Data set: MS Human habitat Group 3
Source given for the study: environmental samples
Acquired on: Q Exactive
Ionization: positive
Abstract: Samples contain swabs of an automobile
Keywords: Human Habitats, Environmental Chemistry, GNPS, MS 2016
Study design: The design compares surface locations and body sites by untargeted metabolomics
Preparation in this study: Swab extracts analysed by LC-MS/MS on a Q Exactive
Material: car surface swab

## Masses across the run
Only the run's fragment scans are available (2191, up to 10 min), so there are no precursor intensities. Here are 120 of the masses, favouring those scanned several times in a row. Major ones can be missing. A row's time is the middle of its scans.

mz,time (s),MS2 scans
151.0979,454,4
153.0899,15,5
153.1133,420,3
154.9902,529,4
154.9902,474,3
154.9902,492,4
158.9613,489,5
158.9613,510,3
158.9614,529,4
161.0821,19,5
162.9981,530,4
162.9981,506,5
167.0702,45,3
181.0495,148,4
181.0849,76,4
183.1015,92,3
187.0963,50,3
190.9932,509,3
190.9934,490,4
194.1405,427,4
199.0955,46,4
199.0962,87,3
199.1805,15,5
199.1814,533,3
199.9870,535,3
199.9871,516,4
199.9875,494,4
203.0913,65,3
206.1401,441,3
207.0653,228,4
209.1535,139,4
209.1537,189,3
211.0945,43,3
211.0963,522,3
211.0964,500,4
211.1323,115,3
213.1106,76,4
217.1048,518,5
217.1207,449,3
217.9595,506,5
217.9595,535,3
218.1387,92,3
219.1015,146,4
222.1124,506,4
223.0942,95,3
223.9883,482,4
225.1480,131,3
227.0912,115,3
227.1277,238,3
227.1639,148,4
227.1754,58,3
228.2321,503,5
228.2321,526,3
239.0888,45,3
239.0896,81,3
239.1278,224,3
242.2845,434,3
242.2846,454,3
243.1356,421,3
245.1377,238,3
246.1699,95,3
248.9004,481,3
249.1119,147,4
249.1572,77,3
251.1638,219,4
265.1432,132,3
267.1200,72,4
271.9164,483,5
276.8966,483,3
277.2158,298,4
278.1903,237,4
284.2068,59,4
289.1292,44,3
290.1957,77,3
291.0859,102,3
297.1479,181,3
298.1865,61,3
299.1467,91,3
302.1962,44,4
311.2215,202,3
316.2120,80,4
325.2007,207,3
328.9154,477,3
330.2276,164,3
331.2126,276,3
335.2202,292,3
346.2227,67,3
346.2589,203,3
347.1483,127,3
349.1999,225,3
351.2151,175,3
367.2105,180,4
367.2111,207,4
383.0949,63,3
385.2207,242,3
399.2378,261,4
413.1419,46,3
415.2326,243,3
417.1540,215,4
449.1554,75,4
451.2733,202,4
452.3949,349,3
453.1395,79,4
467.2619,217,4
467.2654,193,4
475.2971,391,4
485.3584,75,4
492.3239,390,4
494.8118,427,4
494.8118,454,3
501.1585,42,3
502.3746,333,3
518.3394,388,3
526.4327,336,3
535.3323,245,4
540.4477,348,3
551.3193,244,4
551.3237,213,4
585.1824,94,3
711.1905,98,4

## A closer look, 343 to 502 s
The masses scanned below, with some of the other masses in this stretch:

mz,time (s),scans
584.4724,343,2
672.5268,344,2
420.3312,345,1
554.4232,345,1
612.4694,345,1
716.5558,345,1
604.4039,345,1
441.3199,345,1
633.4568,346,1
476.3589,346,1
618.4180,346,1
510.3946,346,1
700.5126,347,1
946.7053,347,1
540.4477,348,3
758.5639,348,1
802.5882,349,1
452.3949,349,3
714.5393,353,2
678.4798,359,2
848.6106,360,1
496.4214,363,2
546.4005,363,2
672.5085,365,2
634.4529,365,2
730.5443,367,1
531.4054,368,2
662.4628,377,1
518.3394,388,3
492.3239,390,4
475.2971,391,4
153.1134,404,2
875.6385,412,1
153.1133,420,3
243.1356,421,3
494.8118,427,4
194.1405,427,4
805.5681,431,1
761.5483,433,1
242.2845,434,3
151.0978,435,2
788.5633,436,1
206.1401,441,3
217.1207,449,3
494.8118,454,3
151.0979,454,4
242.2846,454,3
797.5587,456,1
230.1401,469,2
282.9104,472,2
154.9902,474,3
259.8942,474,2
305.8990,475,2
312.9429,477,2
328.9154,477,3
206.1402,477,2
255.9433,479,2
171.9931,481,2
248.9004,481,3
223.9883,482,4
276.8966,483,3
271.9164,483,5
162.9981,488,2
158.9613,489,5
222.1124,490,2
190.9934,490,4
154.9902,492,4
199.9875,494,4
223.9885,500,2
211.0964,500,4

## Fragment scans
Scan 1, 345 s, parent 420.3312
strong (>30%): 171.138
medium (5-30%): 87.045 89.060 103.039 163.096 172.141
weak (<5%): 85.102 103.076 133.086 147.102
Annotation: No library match. Tentative formulas, best first: C22H46NO6+ 0.71. If right, neutral C22H42O6, [M+NH4]+. If C22H46NO6+: fragment formulas: 171.138 C10H19O2+, 163.096 C7H15O4+, 103.039 C4H7O3+, 87.045 C4H7O2+.

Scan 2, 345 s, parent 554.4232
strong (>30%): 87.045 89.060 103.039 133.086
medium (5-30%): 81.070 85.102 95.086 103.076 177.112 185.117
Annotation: Best ion formula, uncertain: C28H60NO9+.
Assigned peaks:
- 81.070 C6H9+
- 85.102 C6H13+
- 87.045 C4H7O2+
- 89.060 C4H9O2+
- 95.086 C7H11+
- 103.039 C4H7O3+
- 103.076 C5H11O2+
- 133.086 C6H13O3+
- 177.112 C8H17O4+
- 185.117 C10H17O3+

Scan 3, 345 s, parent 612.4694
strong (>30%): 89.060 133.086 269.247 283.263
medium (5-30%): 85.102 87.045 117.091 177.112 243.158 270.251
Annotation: C31H66NO10+; most likely C31H62O10 as [M+NH4]+. No structure assigned. This scan alone may not settle the call.
Ranked candidates for C31H62O10 [M+NH4]+:
- CCCCCCCCCCCCCCC(=O)OCCOCCOCCOCCOCCOCCOCCOCCO (in silico) (13%)
- something else (87%)
Assigned peaks:
- 85.102 C6H13+
- 87.045 C4H7O2+
- 89.060 C4H9O2+
- 117.091 C6H13O2+
- 133.086 C6H13O3+
- 177.112 C8H17O4+
- 269.247 C17H33O2+
- 283.263 C18H35O2+

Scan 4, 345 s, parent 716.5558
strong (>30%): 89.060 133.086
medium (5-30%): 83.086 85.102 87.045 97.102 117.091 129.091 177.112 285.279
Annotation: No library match. Formula: undetermined. Small ions: 133.086 C6H13O3+, 129.091 C7H13O2+, 117.091 C6H13O2+, 97.102 C7H13+, 89.060 C4H9O2+, 87.045 C4H7O2+, 85.102 C6H13+, 83.086 C6H11+. Often a marker: 133.086 (polyethylene glycol unit), 89.060 (polyethylene glycol unit); isomers are possible.

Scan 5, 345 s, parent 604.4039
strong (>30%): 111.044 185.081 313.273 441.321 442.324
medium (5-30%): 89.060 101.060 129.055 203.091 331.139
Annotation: Best ion formula, uncertain: C31H58NO10+.
Assigned peaks:
- 89.060 C4H9O2+
- 101.060 C5H9O2+
- 111.044 C6H7O2+
- 129.055 C6H9O3+
- 185.081 C9H13O4+
- 203.091 C9H15O5+
- 313.273 C19H37O3+
- 331.139 C15H23O8+
- 441.321 C25H45O6+

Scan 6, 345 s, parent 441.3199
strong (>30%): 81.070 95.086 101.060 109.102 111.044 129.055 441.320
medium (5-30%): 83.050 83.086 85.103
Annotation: Best ion formula, uncertain: C25H45O6+. May be an in-source fragment.
Assigned peaks:
- 81.070 C6H9+
- 83.050 C5H7O+
- 83.086 C6H11+
- 95.086 C7H11+
- 101.060 C5H9O2+
- 109.102 C8H13+
- 111.044 C6H7O2+
- 129.055 C6H9O3+
- 441.320 C25H45O6+ (precursor)

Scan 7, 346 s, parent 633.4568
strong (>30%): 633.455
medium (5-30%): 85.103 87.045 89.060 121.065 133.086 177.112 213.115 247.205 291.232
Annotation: C32H66NaO10+; most likely C32H66O10 as [M+Na]+. No structure assigned. This ion alone may not settle the call.
Assigned peaks:
- 87.045 C4H7O2+
- 89.060 C4H9O2+
- 121.065 C8H9O+
- 133.086 C6H13O3+
- 177.112 C8H17O4+
- 247.205 C17H27O+
- 291.232 C19H31O2+
- 633.455 C32H66NaO10+ (precursor)

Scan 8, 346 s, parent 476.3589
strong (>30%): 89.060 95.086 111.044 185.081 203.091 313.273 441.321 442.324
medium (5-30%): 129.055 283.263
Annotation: Best ion formula, uncertain: C25H50NO7+.
Assigned peaks:
- 95.086 C7H11+
- 111.044 C6H7O2+
- 129.055 C6H9O3+
- 185.081 C9H13O4+
- 203.091 C9H15O5+
- 283.263 C18H35O2+
- 313.273 C19H37O3+
- 441.321 C25H45O6+ loss of H2O + NH3

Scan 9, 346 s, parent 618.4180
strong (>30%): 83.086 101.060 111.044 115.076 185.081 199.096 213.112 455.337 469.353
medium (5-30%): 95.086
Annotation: Best ion formula, uncertain: C32H60NO10+.
Assigned peaks:
- 83.086 C6H11+
- 95.086 C7H11+
- 101.060 C5H9O2+
- 111.044 C6H7O2+
- 115.076 C6H11O2+
- 185.081 C9H13O4+
- 199.096 C10H15O4+
- 213.112 C11H17O4+
- 455.337 C26H47O6+
- 469.353 C27H49O6+

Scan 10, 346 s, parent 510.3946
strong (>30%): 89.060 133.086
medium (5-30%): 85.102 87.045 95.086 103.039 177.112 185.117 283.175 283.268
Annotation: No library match. Formula: undetermined. Small ions: 133.086 C6H13O3+, 103.039 C4H7O3+, 95.086 C7H11+, 89.060 C4H9O2+, 87.045 C4H7O2+, 85.102 C6H13+. Often a marker: 133.086 (polyethylene glycol unit), 89.060 (polyethylene glycol unit); isomers are possible.

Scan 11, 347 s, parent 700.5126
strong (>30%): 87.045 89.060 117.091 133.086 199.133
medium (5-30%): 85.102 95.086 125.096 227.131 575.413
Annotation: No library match. Formula: undetermined. Small ions: 133.086 C6H13O3+, 117.091 C6H13O2+, 95.086 C7H11+, 89.060 C4H9O2+, 87.045 C4H7O2+, 85.102 C6H13+. Often a marker: 133.086 (polyethylene glycol unit), 89.060 (polyethylene glycol unit); isomers are possible.

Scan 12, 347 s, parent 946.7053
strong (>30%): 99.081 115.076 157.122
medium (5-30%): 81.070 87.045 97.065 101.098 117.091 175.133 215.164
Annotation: Best ion formula, uncertain: C48H100NO16+.
Ranked candidates for C48H96O16 [M+NH4]+:
- C=CCOCC(C)OCC(C)OCC(C)OCC(C)OCC(C)OCC(C)OCC(C)OCC(C)OCC(C)OCC(C)OCC(C)OCC(C)OCC(C)OCC(C)OCC(C)O (in silico) (10%)
- C=CCOC(C)COC(C)COC(C)COC(C)COC(C)COC(C)COC(C)COC(C)COC(C)COC(C)COC(C)COC(C)COC(C)COC(C)COC(C)CO (in silico) (4%)
- something else (86%)
Assigned peaks:
- 81.070 C6H9+
- 87.045 C4H7O2+
- 97.065 C6H9O+
- 99.081 C6H11O+
- 115.076 C6H11O2+
- 117.091 C6H13O2+
- 157.122 C9H17O2+
- 175.133 C9H19O3+
- 215.164 C12H23O3+

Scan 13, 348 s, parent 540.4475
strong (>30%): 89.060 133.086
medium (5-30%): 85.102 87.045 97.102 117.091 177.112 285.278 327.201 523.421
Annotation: [M+NH4]+ of C28H58O8; a weak lead is CCCCCCCCCCCCCCOCCOCCOCCOCCOCCOCCOCCO or something close to it. Likely class: Organooxygen compounds.
Assigned peaks:
- 85.102 C6H13+
- 87.045 C4H7O2+
- 97.102 C7H13+
- 117.091 C6H13O2+
- 285.278 C18H37O2+
- 327.201 C14H31O8+
- 523.421 C28H59O8+ loss of NH3

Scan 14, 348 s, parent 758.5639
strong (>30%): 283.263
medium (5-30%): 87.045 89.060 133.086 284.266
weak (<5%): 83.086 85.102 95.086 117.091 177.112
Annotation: [M+NH4]+ of C38H76O13; a weak lead is CCCCCCCCCCCCCCCC(=O)OCCOCCOCCOCCOCCOCCOCCOCCOCCOCCOCCO or something close to it.
Assigned peaks:
- 87.045 C4H7O2+
- 89.060 C4H9O2+
- 117.091 C6H13O2+
- 133.086 C6H13O3+
- 283.263 C18H35O2+

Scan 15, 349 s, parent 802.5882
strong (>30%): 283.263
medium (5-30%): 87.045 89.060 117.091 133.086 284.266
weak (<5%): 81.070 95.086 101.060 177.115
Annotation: Likely CCCCCCCCCCCCCCCC(=O)OCCOCCOCCOCCOCCOCCOCCOCCOCCOCCOCCOCCO or a close isomer (C40H80O14, [M+NH4]+). Likely class: Fatty Acyls.
Assigned peaks:
- 87.045 C4H7O2+
- 89.060 C4H9O2+
- 117.091 C6H13O2+
- 133.086 C6H13O3+
- 283.263 C18H35O2+

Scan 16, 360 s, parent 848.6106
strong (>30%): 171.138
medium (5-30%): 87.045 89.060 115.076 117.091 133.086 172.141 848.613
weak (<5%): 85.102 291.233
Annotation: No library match. Formula: undetermined. Small ions: 171.138 C10H19O2+, 133.086 C6H13O3+, 117.091 C6H13O2+, 115.076 C6H11O2+, 89.060 C4H9O2+, 87.045 C4H7O2+.

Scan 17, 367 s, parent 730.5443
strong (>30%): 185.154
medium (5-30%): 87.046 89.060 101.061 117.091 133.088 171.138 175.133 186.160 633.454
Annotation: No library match. Formula: undetermined. Small ions: 171.138 C10H19O2+, 117.091 C6H13O2+, 89.060 C4H9O2+.

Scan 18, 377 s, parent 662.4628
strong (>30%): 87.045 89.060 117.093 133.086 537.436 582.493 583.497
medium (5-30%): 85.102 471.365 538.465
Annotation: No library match. Formula: undetermined. Small ions: 133.086 C6H13O3+, 89.060 C4H9O2+, 87.045 C4H7O2+, 85.102 C6H13+. Often a marker: 133.086 (polyethylene glycol unit), 89.060 (polyethylene glycol unit); isomers are possible.

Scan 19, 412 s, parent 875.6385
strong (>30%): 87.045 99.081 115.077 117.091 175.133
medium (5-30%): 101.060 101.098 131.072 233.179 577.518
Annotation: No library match. Formula: undetermined. Small ions: 117.091 C6H13O2+, 101.060 C5H9O2+, 99.081 C6H11O+, 87.045 C4H7O2+.

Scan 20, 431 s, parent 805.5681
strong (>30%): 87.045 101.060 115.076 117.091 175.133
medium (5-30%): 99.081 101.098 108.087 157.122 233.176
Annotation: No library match. Formula: undetermined. Small ions: 157.122 C9H17O2+, 117.091 C6H13O2+, 115.076 C6H11O2+, 101.060 C5H9O2+, 99.081 C6H11O+, 87.045 C4H7O2+.

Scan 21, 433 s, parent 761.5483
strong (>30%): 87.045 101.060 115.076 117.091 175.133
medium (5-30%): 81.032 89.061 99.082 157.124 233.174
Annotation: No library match. Formula: undetermined. Small ions: 117.091 C6H13O2+, 115.076 C6H11O2+, 101.060 C5H9O2+, 87.045 C4H7O2+.

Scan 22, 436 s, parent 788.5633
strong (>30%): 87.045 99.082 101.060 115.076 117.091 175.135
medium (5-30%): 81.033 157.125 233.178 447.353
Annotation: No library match. Formula: undetermined. Small ions: 117.091 C6H13O2+, 115.076 C6H11O2+, 101.060 C5H9O2+, 87.045 C4H7O2+.

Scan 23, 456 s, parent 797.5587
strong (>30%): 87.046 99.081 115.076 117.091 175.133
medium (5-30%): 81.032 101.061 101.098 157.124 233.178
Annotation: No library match. Formula: undetermined. Small ions: 117.091 C6H13O2+, 115.076 C6H11O2+, 99.081 C6H11O+.

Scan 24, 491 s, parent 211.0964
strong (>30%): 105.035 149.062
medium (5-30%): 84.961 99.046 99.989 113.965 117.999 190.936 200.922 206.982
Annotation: Best ion formula, uncertain: C11H15O4+. This spectrum alone may not be enough to confirm it. Some main peaks are unassigned, so the spectrum may be mixed.

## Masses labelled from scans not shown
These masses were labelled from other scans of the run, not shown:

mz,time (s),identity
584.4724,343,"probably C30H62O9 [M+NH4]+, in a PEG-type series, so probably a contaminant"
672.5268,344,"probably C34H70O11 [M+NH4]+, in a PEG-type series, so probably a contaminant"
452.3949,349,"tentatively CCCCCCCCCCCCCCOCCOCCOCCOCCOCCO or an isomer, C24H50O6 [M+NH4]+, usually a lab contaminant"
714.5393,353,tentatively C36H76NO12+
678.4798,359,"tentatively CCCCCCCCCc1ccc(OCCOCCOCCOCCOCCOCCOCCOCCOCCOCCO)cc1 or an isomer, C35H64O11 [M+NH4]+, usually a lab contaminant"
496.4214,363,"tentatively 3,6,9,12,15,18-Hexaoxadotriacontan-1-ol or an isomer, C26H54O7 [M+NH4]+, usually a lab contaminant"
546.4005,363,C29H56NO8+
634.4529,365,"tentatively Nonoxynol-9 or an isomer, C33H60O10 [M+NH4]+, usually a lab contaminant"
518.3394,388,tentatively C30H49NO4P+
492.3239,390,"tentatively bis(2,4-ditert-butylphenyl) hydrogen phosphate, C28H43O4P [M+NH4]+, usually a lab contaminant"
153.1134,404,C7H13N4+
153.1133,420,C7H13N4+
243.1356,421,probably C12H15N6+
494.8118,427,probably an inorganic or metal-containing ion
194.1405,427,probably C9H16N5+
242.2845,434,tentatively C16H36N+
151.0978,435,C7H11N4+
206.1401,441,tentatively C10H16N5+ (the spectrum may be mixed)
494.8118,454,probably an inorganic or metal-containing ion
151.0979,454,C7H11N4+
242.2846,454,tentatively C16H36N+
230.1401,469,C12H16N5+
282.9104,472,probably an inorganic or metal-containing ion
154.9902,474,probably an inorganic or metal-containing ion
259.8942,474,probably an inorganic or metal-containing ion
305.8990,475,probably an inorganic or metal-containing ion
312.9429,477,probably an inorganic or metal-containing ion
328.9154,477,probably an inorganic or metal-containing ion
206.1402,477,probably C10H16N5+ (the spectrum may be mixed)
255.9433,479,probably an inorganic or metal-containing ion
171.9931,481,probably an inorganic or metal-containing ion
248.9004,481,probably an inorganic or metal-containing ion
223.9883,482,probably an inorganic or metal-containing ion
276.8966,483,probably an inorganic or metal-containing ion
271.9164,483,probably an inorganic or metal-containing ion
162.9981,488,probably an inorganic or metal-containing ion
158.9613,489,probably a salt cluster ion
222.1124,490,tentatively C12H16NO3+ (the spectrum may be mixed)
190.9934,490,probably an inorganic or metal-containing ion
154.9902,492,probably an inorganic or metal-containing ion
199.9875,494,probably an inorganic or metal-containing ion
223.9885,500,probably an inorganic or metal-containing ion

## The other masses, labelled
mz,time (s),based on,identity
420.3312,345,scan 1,unassigned
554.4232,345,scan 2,tentatively C28H60NO9+
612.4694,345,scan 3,probably C31H62O10 [M+NH4]+
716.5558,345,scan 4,unassigned
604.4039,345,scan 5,tentatively C31H58NO10+
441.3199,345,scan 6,"tentatively C25H45O6+, in a PEG-type series, so probably a contaminant"
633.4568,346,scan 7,probably C32H66O10 [M+Na]+
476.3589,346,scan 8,tentatively C25H50NO7+
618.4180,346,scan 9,tentatively C32H60NO10+
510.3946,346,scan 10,unassigned
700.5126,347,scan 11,unassigned
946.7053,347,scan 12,tentatively C48H100NO16+
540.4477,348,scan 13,"tentatively CCCCCCCCCCCCCCOCCOCCOCCOCCOCCOCCOCCO or an isomer, C28H58O8 [M+NH4]+, usually a lab contaminant"
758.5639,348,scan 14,"tentatively CCCCCCCCCCCCCCCC(=O)OCCOCCOCCOCCOCCOCCOCCOCCOCCOCCOCCO or an isomer, C38H76O13 [M+NH4]+, usually a lab contaminant"
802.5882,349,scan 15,"likely CCCCCCCCCCCCCCCC(=O)OCCOCCOCCOCCOCCOCCOCCOCCOCCOCCOCCOCCO or an isomer, C40H80O14 [M+NH4]+, usually a lab contaminant"
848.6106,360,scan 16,unassigned
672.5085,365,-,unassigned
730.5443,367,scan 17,unassigned
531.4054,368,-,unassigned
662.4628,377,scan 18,unassigned
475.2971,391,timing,"probably [M+H]+ of the molecule that gives 492.3239 (C28H43O4P), usually a lab contaminant"
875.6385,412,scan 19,unassigned
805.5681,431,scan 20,unassigned
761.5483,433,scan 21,unassigned
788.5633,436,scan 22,unassigned
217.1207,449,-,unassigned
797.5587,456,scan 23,unassigned
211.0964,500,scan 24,tentatively C11H15O4+ (the spectrum may be mixed)

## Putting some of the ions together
- At 390 s, 2 masses probably come from one molecule, tentatively bis(2,4-ditert-butylphenyl) hydrogen phosphate (C28H43O4P), usually a lab contaminant: 492.3239 [M+NH4]+ and 475.2971 [M+H]+.